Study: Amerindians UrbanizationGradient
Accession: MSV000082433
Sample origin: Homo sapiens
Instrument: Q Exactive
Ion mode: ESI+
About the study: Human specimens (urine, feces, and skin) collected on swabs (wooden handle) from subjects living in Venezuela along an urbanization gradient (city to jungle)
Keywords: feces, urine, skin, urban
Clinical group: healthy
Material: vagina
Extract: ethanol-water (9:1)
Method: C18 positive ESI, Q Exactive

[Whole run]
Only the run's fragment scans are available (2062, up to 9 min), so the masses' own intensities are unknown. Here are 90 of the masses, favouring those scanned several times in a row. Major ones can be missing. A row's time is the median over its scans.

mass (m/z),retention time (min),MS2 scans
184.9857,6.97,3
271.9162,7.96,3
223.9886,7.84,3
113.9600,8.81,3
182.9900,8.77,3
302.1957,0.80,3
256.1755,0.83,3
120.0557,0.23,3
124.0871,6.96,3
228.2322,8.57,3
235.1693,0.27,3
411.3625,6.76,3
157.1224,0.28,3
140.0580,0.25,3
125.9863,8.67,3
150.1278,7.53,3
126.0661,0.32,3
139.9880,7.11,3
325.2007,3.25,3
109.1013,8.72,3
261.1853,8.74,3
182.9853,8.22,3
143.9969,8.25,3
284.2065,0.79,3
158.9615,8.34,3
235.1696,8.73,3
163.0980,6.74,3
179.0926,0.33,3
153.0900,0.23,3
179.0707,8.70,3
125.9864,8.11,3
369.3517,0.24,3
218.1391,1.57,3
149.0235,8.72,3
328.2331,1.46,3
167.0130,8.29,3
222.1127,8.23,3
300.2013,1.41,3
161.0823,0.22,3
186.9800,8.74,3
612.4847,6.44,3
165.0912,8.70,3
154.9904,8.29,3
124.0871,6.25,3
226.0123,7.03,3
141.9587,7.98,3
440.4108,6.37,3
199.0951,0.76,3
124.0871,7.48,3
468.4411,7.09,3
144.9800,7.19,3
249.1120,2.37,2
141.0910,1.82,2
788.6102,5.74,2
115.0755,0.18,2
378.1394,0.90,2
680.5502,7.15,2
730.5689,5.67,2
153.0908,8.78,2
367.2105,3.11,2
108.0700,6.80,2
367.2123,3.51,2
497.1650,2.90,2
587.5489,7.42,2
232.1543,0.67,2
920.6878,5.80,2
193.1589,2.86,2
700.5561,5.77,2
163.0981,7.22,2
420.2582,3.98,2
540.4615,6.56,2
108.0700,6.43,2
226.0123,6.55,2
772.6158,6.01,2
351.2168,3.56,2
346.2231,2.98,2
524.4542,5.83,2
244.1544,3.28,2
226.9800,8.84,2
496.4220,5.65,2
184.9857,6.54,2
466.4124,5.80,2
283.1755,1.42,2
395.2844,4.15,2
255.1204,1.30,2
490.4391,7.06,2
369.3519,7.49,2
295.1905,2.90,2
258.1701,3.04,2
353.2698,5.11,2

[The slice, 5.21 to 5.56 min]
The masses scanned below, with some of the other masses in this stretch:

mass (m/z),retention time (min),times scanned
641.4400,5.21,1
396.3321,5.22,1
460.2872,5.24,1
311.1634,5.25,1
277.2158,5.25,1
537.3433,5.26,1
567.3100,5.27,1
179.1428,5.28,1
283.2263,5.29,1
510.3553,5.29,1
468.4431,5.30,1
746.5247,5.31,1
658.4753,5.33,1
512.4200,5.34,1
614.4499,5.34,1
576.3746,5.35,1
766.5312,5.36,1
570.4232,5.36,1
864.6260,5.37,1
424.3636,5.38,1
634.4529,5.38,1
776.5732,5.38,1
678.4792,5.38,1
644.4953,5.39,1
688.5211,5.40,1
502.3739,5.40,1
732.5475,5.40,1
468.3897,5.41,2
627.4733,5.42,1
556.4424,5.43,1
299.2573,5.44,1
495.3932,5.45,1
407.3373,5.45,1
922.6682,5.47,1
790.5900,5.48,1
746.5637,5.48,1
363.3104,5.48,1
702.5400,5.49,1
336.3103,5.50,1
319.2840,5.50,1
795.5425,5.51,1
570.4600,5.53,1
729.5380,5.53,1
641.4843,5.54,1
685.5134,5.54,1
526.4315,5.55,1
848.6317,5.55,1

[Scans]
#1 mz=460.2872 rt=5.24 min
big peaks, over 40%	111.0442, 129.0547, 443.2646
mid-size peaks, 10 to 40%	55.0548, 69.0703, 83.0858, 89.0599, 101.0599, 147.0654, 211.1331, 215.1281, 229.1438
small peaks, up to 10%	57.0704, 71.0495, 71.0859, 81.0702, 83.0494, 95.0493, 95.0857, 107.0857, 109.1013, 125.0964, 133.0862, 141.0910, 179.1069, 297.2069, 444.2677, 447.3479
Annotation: Likely formula C23H38O8 ([M+NH4]+, ion C23H42NO8+).
Possible structures for C23H38O8 [M+NH4]+ (probability): 0.17 CC1(C)COC(=O)CCCCC(=O)OCCCCCCOC(=O)CCCCC(=O)OC1; 0.10 CC1(C)CCOC(=O)CCCCC(=O)OCC(C)(C)COC(=O)CCCCC(=O)OC1 (in silico); 0.73 none of these
Peak assignments: m/z 55.0548 C4H7+; m/z 57.0704 C4H9+; m/z 69.0703 C5H9+; m/z 71.0495 C4H7O+; m/z 71.0859 C5H11+; m/z 81.0702 C6H9+; m/z 83.0494 C5H7O+; m/z 83.0858 C6H11+; m/z 89.0599 C4H9O2+; m/z 95.0493 C6H7O+; m/z 95.0857 C7H11+; m/z 101.0599 C5H9O2+; m/z 107.0857 C8H11+; m/z 109.1013 C8H13+; m/z 111.0442 C6H7O2+; m/z 129.0547 C6H9O3+; m/z 133.0862 C6H13O3+; m/z 141.0910 C8H13O2+; m/z 147.0654 C6H11O4+; m/z 179.1069 C11H15O2+; m/z 211.1331 C12H19O3+; m/z 215.1281 C11H19O4+; m/z 229.1438 C12H21O4+; m/z 297.2069 C17H29O4+; m/z 443.2646 C23H39O8+ (NH3 lost)

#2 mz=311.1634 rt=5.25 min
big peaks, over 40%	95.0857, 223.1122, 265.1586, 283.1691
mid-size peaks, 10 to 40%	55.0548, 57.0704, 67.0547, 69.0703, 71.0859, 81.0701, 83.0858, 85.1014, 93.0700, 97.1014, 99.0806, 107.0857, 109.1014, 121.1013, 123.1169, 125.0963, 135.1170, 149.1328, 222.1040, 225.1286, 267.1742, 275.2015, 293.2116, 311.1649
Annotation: The ion is C20H23O3+.
Peak assignments: m/z 55.0548 C4H7+; m/z 57.0704 C4H9+; m/z 67.0547 C5H7+; m/z 69.0703 C5H9+; m/z 71.0859 C5H11+; m/z 81.0701 C6H9+; m/z 83.0858 C6H11+; m/z 85.1014 C6H13+; m/z 93.0700 C7H9+; m/z 95.0857 C7H11+; m/z 97.1014 C7H13+; m/z 99.0806 C6H11O+; m/z 107.0857 C8H11+; m/z 109.1014 C8H13+; m/z 123.1169 C9H15+; m/z 125.0963 C8H13O+; m/z 135.1170 C10H15+; m/z 149.1328 C11H17+; m/z 222.1040 C16H14O+•; m/z 223.1122 C16H15O+ (C4H8O2 lost); m/z 225.1286 C16H17O+ (C4H6O2 lost); m/z 265.1586 C19H21O+ (CH2O2 lost); m/z 267.1742 C19H23O+ (CO2 lost); m/z 283.1691 C19H23O2+ (CO lost); m/z 311.1649 C20H23O3+ precursor

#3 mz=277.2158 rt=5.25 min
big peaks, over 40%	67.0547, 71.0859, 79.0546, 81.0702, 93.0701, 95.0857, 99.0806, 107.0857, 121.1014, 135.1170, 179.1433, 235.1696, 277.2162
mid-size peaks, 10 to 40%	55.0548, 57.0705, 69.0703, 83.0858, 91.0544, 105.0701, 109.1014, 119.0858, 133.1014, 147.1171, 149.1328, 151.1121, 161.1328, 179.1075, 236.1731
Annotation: The ion is C18H29O2+.
Peak assignments: m/z 55.0548 C4H7+; m/z 57.0705 C4H9+; m/z 67.0547 C5H7+; m/z 69.0703 C5H9+; m/z 71.0859 C5H11+; m/z 79.0546 C6H7+; m/z 81.0702 C6H9+; m/z 83.0858 C6H11+; m/z 91.0544 C7H7+; m/z 93.0701 C7H9+; m/z 95.0857 C7H11+; m/z 99.0806 C6H11O+; m/z 105.0701 C8H9+; m/z 107.0857 C8H11+; m/z 109.1014 C8H13+; m/z 119.0858 C9H11+; m/z 133.1014 C10H13+; m/z 135.1170 C10H15+; m/z 147.1171 C11H15+; m/z 149.1328 C11H17+; m/z 151.1121 C10H15O+; m/z 161.1328 C12H17+; m/z 179.1075 C11H15O2+ (C7H14 lost); m/z 179.1433 C12H19O+ (C6H10O lost); m/z 235.1696 C15H23O2+ (C3H6 lost); m/z 277.2162 C18H29O2+ precursor

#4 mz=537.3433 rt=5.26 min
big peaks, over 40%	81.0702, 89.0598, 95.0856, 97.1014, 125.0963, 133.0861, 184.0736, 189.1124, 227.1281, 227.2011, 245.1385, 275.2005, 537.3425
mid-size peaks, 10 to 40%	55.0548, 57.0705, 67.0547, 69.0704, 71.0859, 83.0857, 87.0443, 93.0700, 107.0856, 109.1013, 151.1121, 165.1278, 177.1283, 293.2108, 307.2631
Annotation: Level 4: C30H49O8+.
Peak assignments: m/z 55.0548 C4H7+; m/z 57.0705 C4H9+; m/z 67.0547 C5H7+; m/z 69.0704 C5H9+; m/z 71.0859 C5H11+; m/z 81.0702 C6H9+; m/z 83.0857 C6H11+; m/z 87.0443 C4H7O2+; m/z 93.0700 C7H9+; m/z 95.0856 C7H11+; m/z 97.1014 C7H13+; m/z 107.0856 C8H11+; m/z 109.1013 C8H13+; m/z 125.0963 C8H13O+; m/z 151.1121 C10H15O+; m/z 165.1278 C11H17O+; m/z 177.1283 C12H17O+; m/z 189.1124 C9H17O4+; m/z 227.1281 C12H19O4+; m/z 227.2011 C14H27O2+; m/z 245.1385 C12H21O5+; m/z 275.2005 C18H27O2+; m/z 293.2108 C18H29O3+; m/z 307.2631 C20H35O2+; m/z 537.3425 C30H49O8+ precursor

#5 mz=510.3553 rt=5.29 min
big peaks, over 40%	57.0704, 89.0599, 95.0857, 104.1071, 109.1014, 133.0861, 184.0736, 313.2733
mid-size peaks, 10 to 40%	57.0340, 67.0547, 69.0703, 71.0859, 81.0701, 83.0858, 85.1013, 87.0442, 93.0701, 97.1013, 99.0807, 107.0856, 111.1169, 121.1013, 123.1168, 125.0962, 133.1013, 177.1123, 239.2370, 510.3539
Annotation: Fragments are those of a lysophosphatidylcholine. Mass fits LPC 17:0, C25H52NO7P, as [M+H]+.
Peak assignments: m/z 57.0340 C3H5O+; m/z 57.0704 C4H9+; m/z 67.0547 C5H7+; m/z 69.0703 C5H9+; m/z 71.0859 C5H11+; m/z 81.0701 C6H9+; m/z 83.0858 C6H11+; m/z 85.1013 C6H13+; m/z 87.0442 C4H7O2+; m/z 93.0701 C7H9+; m/z 95.0857 C7H11+; m/z 97.1013 C7H13+; m/z 99.0807 C6H11O+; m/z 104.1071 C5H14NO+; m/z 107.0856 C8H11+; m/z 109.1014 C8H13+; m/z 111.1169 C8H15+; m/z 123.1168 C9H15+; m/z 125.0962 C8H13O+; m/z 133.1013 C10H13+; m/z 184.0736 C5H15NO4P+; m/z 239.2370 C16H31O+; m/z 313.2733 C19H37O3+; m/z 510.3539 C25H53NO7P+ precursor

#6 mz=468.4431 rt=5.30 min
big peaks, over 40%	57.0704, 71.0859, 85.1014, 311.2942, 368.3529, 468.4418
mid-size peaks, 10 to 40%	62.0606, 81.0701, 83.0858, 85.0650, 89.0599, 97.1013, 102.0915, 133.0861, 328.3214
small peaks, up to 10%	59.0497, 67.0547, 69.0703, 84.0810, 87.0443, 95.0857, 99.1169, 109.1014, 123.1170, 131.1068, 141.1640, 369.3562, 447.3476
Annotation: Tentative composition C29H58NO3+. A better scan would help confirm this.
Possible structures for C29H57NO3 [M+H]+ (probability): 0.26 CCCCCCCCCCCCCCCCCC(=O)OCCN1C(C)(C)CC(O)CC1(C)C; 0.74 none of these
Peak assignments: m/z 57.0704 C4H9+; m/z 59.0497 C3H7O+; m/z 62.0606 C2H8NO+; m/z 67.0547 C5H7+; m/z 69.0703 C5H9+; m/z 71.0859 C5H11+; m/z 81.0701 C6H9+; m/z 83.0858 C6H11+; m/z 84.0810 C5H10N+; m/z 85.0650 C5H9O+; m/z 85.1014 C6H13+; m/z 87.0443 C4H7O2+; m/z 95.0857 C7H11+; m/z 97.1013 C7H13+; m/z 99.1169 C7H15+; m/z 102.0915 C5H12NO+; m/z 109.1014 C8H13+; m/z 123.1170 C9H15+; m/z 131.1068 C7H15O2+; m/z 141.1640 C10H21+; m/z 311.2942 C20H39O2+; m/z 328.3214 C20H42NO2+; m/z 368.3529 C23H46NO2+; m/z 468.4418 C29H58NO3+ precursor

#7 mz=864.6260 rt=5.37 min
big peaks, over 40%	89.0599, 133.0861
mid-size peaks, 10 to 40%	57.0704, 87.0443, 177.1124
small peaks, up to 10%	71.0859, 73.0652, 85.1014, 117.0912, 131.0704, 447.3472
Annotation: Likely formula C42H86O16 ([M+NH4]+, ion C42H90NO16+). Likely class: Organooxygen compounds.
Peak assignments: m/z 57.0704 C4H9+; m/z 71.0859 C5H11+; m/z 73.0652 C4H9O+; m/z 85.1014 C6H13+; m/z 87.0443 C4H7O2+; m/z 89.0599 C4H9O2+; m/z 117.0912 C6H13O2+; m/z 131.0704 C6H11O3+; m/z 133.0861 C6H13O3+; m/z 177.1124 C8H17O4+

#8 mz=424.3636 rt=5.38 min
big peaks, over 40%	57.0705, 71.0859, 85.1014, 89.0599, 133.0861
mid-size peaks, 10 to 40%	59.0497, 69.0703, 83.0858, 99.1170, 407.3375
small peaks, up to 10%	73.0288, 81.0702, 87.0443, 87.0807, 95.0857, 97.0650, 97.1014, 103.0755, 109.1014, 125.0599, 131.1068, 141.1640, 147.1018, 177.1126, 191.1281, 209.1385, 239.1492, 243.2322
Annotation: Likely formula C22H46O6 ([M+NH4]+, ion C22H50NO6+). Likely class: Organooxygen compounds.
Peak assignments: m/z 57.0705 C4H9+; m/z 59.0497 C3H7O+; m/z 69.0703 C5H9+; m/z 71.0859 C5H11+; m/z 73.0288 C3H5O2+; m/z 81.0702 C6H9+; m/z 83.0858 C6H11+; m/z 85.1014 C6H13+; m/z 87.0443 C4H7O2+; m/z 87.0807 C5H11O+; m/z 95.0857 C7H11+; m/z 97.0650 C6H9O+; m/z 97.1014 C7H13+; m/z 99.1170 C7H15+; m/z 103.0755 C5H11O2+; m/z 109.1014 C8H13+; m/z 125.0599 C7H9O2+; m/z 131.1068 C7H15O2+; m/z 141.1640 C10H21+; m/z 147.1018 C7H15O3+; m/z 191.1281 C9H19O4+; m/z 209.1385 C9H21O5+; m/z 239.1492 C10H23O6+; m/z 407.3375 C22H47O6+ (NH3 lost)

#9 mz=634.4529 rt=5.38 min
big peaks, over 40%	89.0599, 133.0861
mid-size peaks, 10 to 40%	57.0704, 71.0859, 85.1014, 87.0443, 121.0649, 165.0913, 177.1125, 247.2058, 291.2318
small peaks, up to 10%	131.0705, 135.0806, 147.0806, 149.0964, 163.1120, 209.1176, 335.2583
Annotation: Nonoxynol-9, C33H60O10, [M+NH4]+, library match (level 2). SMILES OCCOCCOCCOCCOCCOCCOCCOCCOCCOc1ccc(CCCCCCCCC)cc1.
Peak assignments: m/z 57.0704 C4H9+ (*CCCC); m/z 71.0859 C5H11+ (*CCCCC); m/z 85.1014 C6H13+ (*CCCCCC); m/z 87.0443 C4H7O2+; m/z 89.0599 C4H9O2+ (*CCOCCO); m/z 121.0649 C8H9O+; m/z 131.0705 C6H11O3+; m/z 133.0861 C6H13O3+ (*CCOCCOCCO); m/z 135.0806 C9H11O+; m/z 147.0806 C10H11O+; m/z 149.0964 C10H13O+; m/z 163.1120 C11H15O+; m/z 165.0913 C10H13O2+; m/z 177.1125 C8H17O4+ (*CCOCCOCCOCCO); m/z 209.1176 C12H17O3+; m/z 247.2058 C17H27O+ (*CCOc1ccc(CCCCCCCCC)cc1); m/z 291.2318 C19H31O2+ (*CCOCCOc1ccc(CCCCCCCCC)cc1); m/z 335.2583 C21H35O3+ (*CCOCCOCCOc1ccc(CCCCCCCCC)cc1)

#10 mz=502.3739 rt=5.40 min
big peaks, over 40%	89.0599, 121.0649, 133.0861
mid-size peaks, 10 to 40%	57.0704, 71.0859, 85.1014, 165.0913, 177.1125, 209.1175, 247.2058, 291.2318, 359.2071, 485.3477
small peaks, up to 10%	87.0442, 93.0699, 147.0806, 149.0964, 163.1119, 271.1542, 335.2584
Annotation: The ion is C27H52NO7+. Likely class: Benzene and substituted derivatives.
Peak assignments: m/z 57.0704 C4H9+; m/z 71.0859 C5H11+; m/z 85.1014 C6H13+; m/z 87.0442 C4H7O2+; m/z 93.0699 C7H9+; m/z 121.0649 C8H9O+; m/z 147.0806 C10H11O+; m/z 149.0964 C10H13O+; m/z 165.0913 C10H13O2+; m/z 209.1175 C12H17O3+; m/z 247.2058 C17H27O+; m/z 359.2071 C18H31O7+; m/z 485.3477 C27H49O7+ (NH3 lost)

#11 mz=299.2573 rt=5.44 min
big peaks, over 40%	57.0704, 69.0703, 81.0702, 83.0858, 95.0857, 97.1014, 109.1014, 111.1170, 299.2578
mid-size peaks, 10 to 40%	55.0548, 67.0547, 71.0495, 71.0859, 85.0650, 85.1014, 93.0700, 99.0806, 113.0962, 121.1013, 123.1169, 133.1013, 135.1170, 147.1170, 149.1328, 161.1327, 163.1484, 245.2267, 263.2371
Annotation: The ion is C18H35O3+.
Peak assignments: m/z 55.0548 C4H7+; m/z 57.0704 C4H9+; m/z 67.0547 C5H7+; m/z 69.0703 C5H9+; m/z 71.0495 C4H7O+; m/z 71.0859 C5H11+; m/z 81.0702 C6H9+; m/z 83.0858 C6H11+; m/z 85.0650 C5H9O+; m/z 85.1014 C6H13+; m/z 93.0700 C7H9+; m/z 95.0857 C7H11+; m/z 97.1014 C7H13+; m/z 99.0806 C6H11O+; m/z 109.1014 C8H13+; m/z 111.1170 C8H15+; m/z 113.0962 C7H13O+; m/z 123.1169 C9H15+; m/z 133.1013 C10H13+; m/z 135.1170 C10H15+; m/z 147.1170 C11H15+; m/z 149.1328 C11H17+; m/z 161.1327 C12H17+; m/z 163.1484 C12H19+; m/z 245.2267 C18H29+ (3 H2O lost); m/z 263.2371 C18H31O+ (2 H2O lost); m/z 299.2578 C18H35O3+ precursor

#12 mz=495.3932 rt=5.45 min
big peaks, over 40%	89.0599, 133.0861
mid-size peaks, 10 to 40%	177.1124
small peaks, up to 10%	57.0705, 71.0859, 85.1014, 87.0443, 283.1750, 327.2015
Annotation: Likely formula C26H54O8 ([M+H]+, ion C26H55O8+). Likely class: Organooxygen compounds.
Possible structures for C26H54O8 [M+H]+ (probability): 0.45 Dodecylheptaglycol, CCCCCCCCCCCCOCCOCCOCCOCCOCCOCCOCCO; 0.04 CCCCCCCC(CCCC)OCCOCCOCCOCCOCCOCCOCCO; 0.03 CCCCCCCCCCC(C)OCCOCCOCCOCCOCCOCCOCCO (in silico); 0.48 none of these
Peak assignments: m/z 57.0705 C4H9+; m/z 71.0859 C5H11+; m/z 85.1014 C6H13+; m/z 89.0599 C4H9O2+; m/z 133.0861 C6H13O3+; m/z 177.1124 C8H17O4+; m/z 327.2015 C14H31O8+

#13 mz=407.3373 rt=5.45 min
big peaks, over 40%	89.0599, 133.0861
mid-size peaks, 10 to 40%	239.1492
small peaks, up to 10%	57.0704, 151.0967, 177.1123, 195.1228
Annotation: Appears at about the same time as scan 8, and the two masses fit one molecule, C22H46O6, as [M+NH4]+ there and [M+H]+ here. Laureth-5, C22H46O6, [M+H]+, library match (level 2). SMILES CCCCCCCCCCCCOCCOCCOCCOCCOCCO The spectrum does not place double bonds or branches. Class: Organic oxygen compounds > Organooxygen compounds.
Peak assignments: m/z 57.0704 C4H9+; m/z 151.0967 C6H15O4+; m/z 195.1228 C8H19O5+; m/z 239.1492 C10H23O6+

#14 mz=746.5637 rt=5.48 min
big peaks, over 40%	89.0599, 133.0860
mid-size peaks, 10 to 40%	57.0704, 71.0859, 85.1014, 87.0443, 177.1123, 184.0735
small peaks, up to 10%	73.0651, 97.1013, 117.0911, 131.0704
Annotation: Likely formula C37H76O13 ([M+NH4]+, ion C37H80NO13+).
Possible structures for C37H76O13 [M+NH4]+ (probability): 0.43 CCCCCCCCCCCCCOCCOCCOCCOCCOCCOCCOCCOCCOCCOCCOCCOCCO; 0.05 CC(C)CCCCCCCCCCOCCOCCOCCOCCOCCOCCOCCOCCOCCOCCOCCOCCO; 0.52 none of these
Peak assignments: m/z 57.0704 C4H9+; m/z 71.0859 C5H11+; m/z 73.0651 C4H9O+; m/z 85.1014 C6H13+; m/z 87.0443 C4H7O2+; m/z 89.0599 C4H9O2+; m/z 117.0911 C6H13O2+; m/z 133.0860 C6H13O3+; m/z 177.1123 C8H17O4+

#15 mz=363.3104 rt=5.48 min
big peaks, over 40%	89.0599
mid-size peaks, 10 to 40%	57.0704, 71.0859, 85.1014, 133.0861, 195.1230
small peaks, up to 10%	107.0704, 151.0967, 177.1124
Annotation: Putatively 3,6,9,12-Tetraoxatetracosan-1-ol (C20H42O5, [M+H]+): C(COCCOCCOCCO)OCCCCCCCCCCCC Chain, branch and double-bond positions are not determined.
Peak assignments: m/z 57.0704 C4H9+; m/z 71.0859 C5H11+; m/z 85.1014 C6H13+; m/z 107.0704 C4H11O3+; m/z 151.0967 C6H15O4+; m/z 195.1230 C8H19O5+

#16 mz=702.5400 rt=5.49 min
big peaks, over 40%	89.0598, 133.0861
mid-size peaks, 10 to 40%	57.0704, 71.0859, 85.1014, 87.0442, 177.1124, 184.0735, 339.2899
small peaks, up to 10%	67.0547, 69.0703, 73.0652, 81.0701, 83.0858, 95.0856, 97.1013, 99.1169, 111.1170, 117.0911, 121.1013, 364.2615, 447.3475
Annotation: Likely formula C35H72O12 ([M+NH4]+, ion C35H76NO12+). Likely class: Organooxygen compounds.
Peak assignments: m/z 57.0704 C4H9+; m/z 69.0703 C5H9+; m/z 71.0859 C5H11+; m/z 73.0652 C4H9O+; m/z 81.0701 C6H9+; m/z 83.0858 C6H11+; m/z 85.1014 C6H13+; m/z 87.0442 C4H7O2+; m/z 89.0598 C4H9O2+; m/z 95.0856 C7H11+; m/z 97.1013 C7H13+; m/z 111.1170 C8H15+; m/z 117.0911 C6H13O2+; m/z 133.0861 C6H13O3+; m/z 177.1124 C8H17O4+; m/z 339.2899 C21H39O3+

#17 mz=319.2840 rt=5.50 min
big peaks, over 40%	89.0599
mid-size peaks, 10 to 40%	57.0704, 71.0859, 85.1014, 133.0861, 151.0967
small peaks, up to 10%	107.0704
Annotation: [M+H]+ of Triethylene Glycol Monododecyl Ether (C18H38O4); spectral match. CCCCCCCCCCCCOCCOCCOCCO Chain isomers are possible.
Peak assignments: m/z 57.0704 C4H9+; m/z 71.0859 C5H11+; m/z 85.1014 C6H13+; m/z 107.0704 C4H11O3+; m/z 151.0967 C6H15O4+

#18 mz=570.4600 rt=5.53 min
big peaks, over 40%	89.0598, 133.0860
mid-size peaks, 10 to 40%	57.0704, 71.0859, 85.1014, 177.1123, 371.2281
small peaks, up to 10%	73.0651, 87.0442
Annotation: Likely formula C29H60O9 ([M+NH4]+, ion C29H64NO9+). Likely class: Organooxygen compounds.
Possible structures for C29H60O9 [M+NH4]+ (probability): 0.26 CCCCCCCCCCCC(C)OCCOCCOCCOCCOCCOCCOCCOCCO; 0.14 CCCCCCCCCCCCCOCCOCCOCCOCCOCCOCCOCCOCCO; 0.04 CCCCCCCCCCC(CC)OCCOCCOCCOCCOCCOCCOCCOCCO (in silico); 0.03 CCCCCCC(CCCCCC)OCCOCCOCCOCCOCCOCCOCCOCCO (in silico); 0.53 none of these
Peak assignments: m/z 57.0704 C4H9+; m/z 71.0859 C5H11+; m/z 85.1014 C6H13+; m/z 87.0442 C4H7O2+; m/z 89.0598 C4H9O2+; m/z 133.0860 C6H13O3+; m/z 177.1123 C8H17O4+; m/z 371.2281 C16H35O9+

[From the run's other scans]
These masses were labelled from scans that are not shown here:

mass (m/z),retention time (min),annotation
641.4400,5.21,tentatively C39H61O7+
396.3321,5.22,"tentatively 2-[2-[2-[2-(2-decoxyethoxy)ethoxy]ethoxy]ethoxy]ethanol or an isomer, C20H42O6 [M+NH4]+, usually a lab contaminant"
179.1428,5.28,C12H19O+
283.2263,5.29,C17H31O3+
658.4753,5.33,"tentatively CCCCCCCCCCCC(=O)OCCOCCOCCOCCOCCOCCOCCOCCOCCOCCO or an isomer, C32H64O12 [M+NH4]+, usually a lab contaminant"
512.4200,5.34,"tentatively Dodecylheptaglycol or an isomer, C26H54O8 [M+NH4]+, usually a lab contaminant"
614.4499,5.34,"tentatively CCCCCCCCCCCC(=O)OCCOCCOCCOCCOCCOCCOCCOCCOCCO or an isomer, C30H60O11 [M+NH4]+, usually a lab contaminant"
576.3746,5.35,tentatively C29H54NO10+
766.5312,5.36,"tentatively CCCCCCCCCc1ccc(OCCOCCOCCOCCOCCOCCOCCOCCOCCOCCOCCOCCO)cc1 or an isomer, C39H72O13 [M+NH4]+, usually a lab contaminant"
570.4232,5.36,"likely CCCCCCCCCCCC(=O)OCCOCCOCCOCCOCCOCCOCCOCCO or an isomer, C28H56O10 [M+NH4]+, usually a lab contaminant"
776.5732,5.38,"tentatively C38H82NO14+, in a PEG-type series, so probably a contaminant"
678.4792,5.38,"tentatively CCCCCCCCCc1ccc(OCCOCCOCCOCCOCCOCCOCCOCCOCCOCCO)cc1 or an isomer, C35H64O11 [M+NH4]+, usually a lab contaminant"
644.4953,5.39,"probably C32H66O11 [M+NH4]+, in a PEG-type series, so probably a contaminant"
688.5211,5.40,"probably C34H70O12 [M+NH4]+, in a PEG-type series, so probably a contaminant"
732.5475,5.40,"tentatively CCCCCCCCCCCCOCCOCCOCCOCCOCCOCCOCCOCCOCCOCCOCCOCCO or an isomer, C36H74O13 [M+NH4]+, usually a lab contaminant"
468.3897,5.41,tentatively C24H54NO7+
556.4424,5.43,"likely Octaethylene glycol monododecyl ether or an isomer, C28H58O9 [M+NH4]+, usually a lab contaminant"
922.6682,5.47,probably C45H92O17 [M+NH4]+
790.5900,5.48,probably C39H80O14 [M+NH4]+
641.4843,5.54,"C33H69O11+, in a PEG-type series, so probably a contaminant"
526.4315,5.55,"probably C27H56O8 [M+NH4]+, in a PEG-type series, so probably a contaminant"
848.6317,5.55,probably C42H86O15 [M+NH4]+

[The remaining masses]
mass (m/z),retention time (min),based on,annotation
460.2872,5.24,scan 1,probably C23H38O8 [M+NH4]+
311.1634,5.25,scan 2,C20H23O3+
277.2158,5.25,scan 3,C18H29O2+
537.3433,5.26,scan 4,C30H49O8+
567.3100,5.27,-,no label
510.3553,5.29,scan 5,"LPC 17:0, C25H52NO7P [M+H]+"
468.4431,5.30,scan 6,tentatively C29H58NO3+
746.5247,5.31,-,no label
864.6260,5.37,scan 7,"probably C42H86O16 [M+NH4]+, in a PEG-type series, so probably a contaminant"
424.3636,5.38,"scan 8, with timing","probably [M+NH4]+ of the molecule that gives 407.3373 (putatively Laureth-5 or an isomer), usually a lab contaminant"
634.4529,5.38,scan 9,"putatively Nonoxynol-9, C33H60O10 [M+NH4]+, usually a lab contaminant"
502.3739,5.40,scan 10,"C27H52NO7+, in a PEG-type series, so probably a contaminant"
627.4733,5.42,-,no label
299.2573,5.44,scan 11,C18H35O3+
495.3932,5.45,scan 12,probably C26H54O8 [M+H]+
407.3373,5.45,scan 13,"putatively Laureth-5 or an isomer, C22H46O6 [M+H]+, usually a lab contaminant"
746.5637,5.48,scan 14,probably C37H76O13 [M+NH4]+
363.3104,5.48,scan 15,"putatively 3,6,9,12-Tetraoxatetracosan-1-ol or an isomer, C20H42O5 [M+H]+, usually a lab contaminant"
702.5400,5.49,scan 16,probably C35H72O12 [M+NH4]+
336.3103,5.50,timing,"probably [M+NH4]+ of the molecule that gives 319.2840 (putatively Triethylene Glycol Monododecyl Ether or an isomer), usually a lab contaminant"
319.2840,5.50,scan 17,"putatively Triethylene Glycol Monododecyl Ether or an isomer, C18H38O4 [M+H]+, usually a lab contaminant"
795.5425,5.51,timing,probably [M+Na]+ of the molecule that gives 790.5900 (C39H80O14)
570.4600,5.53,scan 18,probably C29H60O9 [M+NH4]+
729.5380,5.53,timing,probably [M+H]+ of the molecule that gives 746.5637 (C37H76O13)
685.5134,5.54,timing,probably [M+H]+ of the molecule that gives 702.5400 (C35H72O12)

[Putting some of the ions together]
- At 5.45 min, 2 masses probably come from one molecule, putatively Laureth-5 or an isomer (C22H46O6), usually a lab contaminant: 407.3373 [M+H]+ and 424.3636 [M+NH4]+.
- At 5.48 min, 2 masses probably come from one molecule, C39H80O14: 790.5900 [M+NH4]+ and 795.5425 [M+Na]+.
- At 5.48 min, 2 masses probably come from one molecule, C37H76O13: 746.5637 [M+NH4]+ and 729.5380 [M+H]+.
- At 5.49 min, 2 masses probably come from one molecule, C35H72O12: 702.5400 [M+NH4]+ and 685.5134 [M+H]+.
- At 5.50 min, 2 masses probably come from one molecule, putatively Triethylene Glycol Monododecyl Ether or an isomer (C18H38O4), usually a lab contaminant: 319.2840 [M+H]+ and 336.3103 [M+NH4]+.